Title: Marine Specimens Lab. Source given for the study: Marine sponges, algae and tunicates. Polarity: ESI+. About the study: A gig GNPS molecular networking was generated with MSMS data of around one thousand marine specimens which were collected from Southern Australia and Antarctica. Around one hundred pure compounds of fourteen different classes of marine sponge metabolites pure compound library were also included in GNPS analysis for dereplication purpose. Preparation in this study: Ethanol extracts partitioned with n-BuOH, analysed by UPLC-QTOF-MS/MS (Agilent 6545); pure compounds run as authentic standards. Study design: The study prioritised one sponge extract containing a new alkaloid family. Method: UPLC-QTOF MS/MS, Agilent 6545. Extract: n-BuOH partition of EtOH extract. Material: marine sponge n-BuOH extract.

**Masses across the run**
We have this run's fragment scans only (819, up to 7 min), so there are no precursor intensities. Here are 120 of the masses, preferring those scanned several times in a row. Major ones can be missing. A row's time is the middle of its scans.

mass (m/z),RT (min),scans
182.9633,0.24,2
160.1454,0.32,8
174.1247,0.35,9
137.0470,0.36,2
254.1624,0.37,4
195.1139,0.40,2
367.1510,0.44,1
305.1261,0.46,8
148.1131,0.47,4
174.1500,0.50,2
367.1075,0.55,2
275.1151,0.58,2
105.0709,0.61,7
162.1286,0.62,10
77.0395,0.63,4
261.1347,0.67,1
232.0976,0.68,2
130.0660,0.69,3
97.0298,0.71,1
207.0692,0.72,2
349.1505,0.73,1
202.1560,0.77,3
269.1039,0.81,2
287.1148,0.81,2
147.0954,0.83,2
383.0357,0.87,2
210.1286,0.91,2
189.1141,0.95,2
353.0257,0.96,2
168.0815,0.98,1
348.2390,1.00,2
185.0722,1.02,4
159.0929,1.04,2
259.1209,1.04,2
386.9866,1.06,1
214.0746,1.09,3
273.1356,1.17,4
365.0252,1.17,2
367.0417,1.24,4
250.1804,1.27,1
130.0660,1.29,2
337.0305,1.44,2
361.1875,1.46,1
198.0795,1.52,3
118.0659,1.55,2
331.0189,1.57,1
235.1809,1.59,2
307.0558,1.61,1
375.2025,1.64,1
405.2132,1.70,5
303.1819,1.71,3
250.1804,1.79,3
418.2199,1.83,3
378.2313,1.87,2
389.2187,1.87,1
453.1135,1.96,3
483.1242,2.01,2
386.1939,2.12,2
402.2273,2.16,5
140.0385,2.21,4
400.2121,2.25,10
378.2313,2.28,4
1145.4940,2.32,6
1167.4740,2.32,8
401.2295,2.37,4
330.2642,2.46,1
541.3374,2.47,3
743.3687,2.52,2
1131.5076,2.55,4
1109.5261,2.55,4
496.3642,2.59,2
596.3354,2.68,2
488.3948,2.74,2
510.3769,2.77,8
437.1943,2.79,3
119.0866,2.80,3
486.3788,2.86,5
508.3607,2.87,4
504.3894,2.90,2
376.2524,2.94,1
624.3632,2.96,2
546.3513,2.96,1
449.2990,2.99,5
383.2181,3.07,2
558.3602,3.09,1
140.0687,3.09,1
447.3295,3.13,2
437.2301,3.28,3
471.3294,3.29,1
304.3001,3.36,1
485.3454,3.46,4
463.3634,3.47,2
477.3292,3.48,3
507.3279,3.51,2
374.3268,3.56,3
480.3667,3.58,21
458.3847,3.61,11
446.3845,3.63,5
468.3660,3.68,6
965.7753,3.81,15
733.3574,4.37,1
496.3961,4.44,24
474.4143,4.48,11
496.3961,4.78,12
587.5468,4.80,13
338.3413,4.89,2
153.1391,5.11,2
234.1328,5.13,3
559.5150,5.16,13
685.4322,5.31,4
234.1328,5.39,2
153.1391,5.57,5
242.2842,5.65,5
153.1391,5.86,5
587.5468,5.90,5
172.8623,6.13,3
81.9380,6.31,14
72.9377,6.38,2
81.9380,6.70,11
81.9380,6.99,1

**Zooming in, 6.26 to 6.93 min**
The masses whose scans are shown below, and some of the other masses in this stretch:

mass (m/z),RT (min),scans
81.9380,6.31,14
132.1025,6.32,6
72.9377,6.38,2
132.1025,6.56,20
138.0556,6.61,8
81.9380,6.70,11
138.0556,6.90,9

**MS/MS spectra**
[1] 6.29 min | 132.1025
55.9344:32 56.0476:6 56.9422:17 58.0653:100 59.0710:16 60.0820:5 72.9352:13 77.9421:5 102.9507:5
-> Likely formula C6H13NO2 ([M+H]+, ion C6H14NO2+).
Peak formulas, by exact mass: 58.0653: C3H8N+ (loss of C3H6O2); 60.0820: C3H10N+ (loss of C3H4O2)

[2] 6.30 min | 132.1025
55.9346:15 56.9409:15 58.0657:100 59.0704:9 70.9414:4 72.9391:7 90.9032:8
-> Likely formula C6H13NO2 ([M+H]+, ion C6H14NO2+).
Peak formulas, by exact mass: 58.0657: C3H8N+ (loss of C3H6O2)

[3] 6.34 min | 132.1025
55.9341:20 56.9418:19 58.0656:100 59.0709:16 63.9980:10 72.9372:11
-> Likely formula C6H13NO2 ([M+H]+, ion C6H14NO2+).
Peak formulas, by exact mass: 58.0656: C3H8N+ (loss of C3H6O2)

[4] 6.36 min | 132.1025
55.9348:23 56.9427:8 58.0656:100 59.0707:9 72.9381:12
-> Likely formula C6H13NO2 ([M+H]+, ion C6H14NO2+).
Peak formulas, by exact mass: 58.0656: C3H8N+ (loss of C3H6O2)

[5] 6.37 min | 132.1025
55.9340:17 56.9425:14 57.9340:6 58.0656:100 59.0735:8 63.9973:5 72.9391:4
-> Likely formula C6H13NO2 ([M+H]+, ion C6H14NO2+). Likely class: Carboxylic acids and derivatives.
Peak formulas, by exact mass: 58.0656: C3H8N+ (loss of C3H6O2)

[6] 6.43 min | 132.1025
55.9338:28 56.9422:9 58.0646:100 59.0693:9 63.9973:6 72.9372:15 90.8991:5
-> Likely formula C6H13NO2 ([M+H]+, ion C6H14NO2+).
Peak formulas, by exact mass: 58.0646: C3H8N+ (loss of C3H6O2)

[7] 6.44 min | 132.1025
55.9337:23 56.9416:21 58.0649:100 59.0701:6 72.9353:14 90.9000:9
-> Likely formula C6H13NO2 ([M+H]+, ion C6H14NO2+).
Peak formulas, by exact mass: 58.0649: C3H8N+ (loss of C3H6O2)

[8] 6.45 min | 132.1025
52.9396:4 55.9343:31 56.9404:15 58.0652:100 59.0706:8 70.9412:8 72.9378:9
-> Likely formula C6H13NO2 ([M+H]+, ion C6H14NO2+).
Peak formulas, by exact mass: 58.0652: C3H8N+ (loss of C3H6O2)

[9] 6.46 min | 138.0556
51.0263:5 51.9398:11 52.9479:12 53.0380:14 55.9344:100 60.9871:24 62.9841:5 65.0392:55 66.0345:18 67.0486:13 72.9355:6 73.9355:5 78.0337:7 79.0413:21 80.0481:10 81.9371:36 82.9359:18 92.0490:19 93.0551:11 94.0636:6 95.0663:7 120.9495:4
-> Ion formula C7H8NO2+; adduct and structure open. This scan alone may not settle the call. Some main peaks are unassigned, so the spectrum may be mixed.

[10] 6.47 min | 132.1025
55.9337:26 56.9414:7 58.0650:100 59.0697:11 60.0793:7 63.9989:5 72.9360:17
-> Likely formula C6H13NO2 ([M+H]+, ion C6H14NO2+).
Peak formulas, by exact mass: 58.0650: C3H8N+ (loss of C3H6O2); 60.0793: C3H10N+ (loss of C3H4O2)

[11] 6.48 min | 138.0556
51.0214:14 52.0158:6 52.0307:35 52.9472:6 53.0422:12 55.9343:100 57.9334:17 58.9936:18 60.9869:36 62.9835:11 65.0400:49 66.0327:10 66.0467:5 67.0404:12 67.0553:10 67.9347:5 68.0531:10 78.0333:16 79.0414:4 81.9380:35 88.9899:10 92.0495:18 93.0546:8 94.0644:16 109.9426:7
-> Ion formula C7H8NO2+; adduct and structure open. Some main peaks are unassigned, so the spectrum may be mixed.

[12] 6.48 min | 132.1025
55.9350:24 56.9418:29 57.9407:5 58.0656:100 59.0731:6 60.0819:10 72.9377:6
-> Likely formula C6H13NO2 ([M+H]+, ion C6H14NO2+).
Peak formulas, by exact mass: 58.0656: C3H8N+ (loss of C3H6O2); 60.0819: C3H10N+ (loss of C3H4O2)

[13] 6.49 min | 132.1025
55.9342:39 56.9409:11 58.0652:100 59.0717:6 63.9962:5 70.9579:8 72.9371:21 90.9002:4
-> Likely formula C6H13NO2 ([M+H]+, ion C6H14NO2+).
Peak formulas, by exact mass: 58.0652: C3H8N+ (loss of C3H6O2)

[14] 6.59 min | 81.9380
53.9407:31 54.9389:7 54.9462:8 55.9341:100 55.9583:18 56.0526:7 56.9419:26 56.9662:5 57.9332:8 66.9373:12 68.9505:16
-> Likely inorganic or metal-containing ion.

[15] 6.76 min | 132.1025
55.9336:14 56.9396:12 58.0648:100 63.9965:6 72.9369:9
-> Likely formula C6H13NO2 ([M+H]+, ion C6H14NO2+).
Peak formulas, by exact mass: 58.0648: C3H8N+ (loss of C3H6O2)

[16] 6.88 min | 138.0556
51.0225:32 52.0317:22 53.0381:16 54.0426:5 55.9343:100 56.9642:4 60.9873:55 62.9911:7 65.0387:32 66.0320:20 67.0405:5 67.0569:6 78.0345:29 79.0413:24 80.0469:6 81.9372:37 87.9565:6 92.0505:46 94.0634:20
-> Ion formula C7H8NO2+; adduct and structure open.

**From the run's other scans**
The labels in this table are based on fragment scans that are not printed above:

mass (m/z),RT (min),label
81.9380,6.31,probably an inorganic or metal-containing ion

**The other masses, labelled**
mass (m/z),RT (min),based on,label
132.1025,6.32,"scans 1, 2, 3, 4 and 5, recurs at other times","probably C6H13NO2 [M+H]+ (perhaps background, or a peak's tail)"
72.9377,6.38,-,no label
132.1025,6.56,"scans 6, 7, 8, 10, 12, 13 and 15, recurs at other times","probably C6H13NO2 [M+H]+ (perhaps background, or a peak's tail)"
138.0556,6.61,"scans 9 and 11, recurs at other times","probably C7H8NO2+ (the spectrum may be mixed) (perhaps background, or a peak's tail)"
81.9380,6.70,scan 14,probably an inorganic or metal-containing ion
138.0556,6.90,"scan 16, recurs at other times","probably C7H8NO2+ (perhaps background, or a peak's tail)"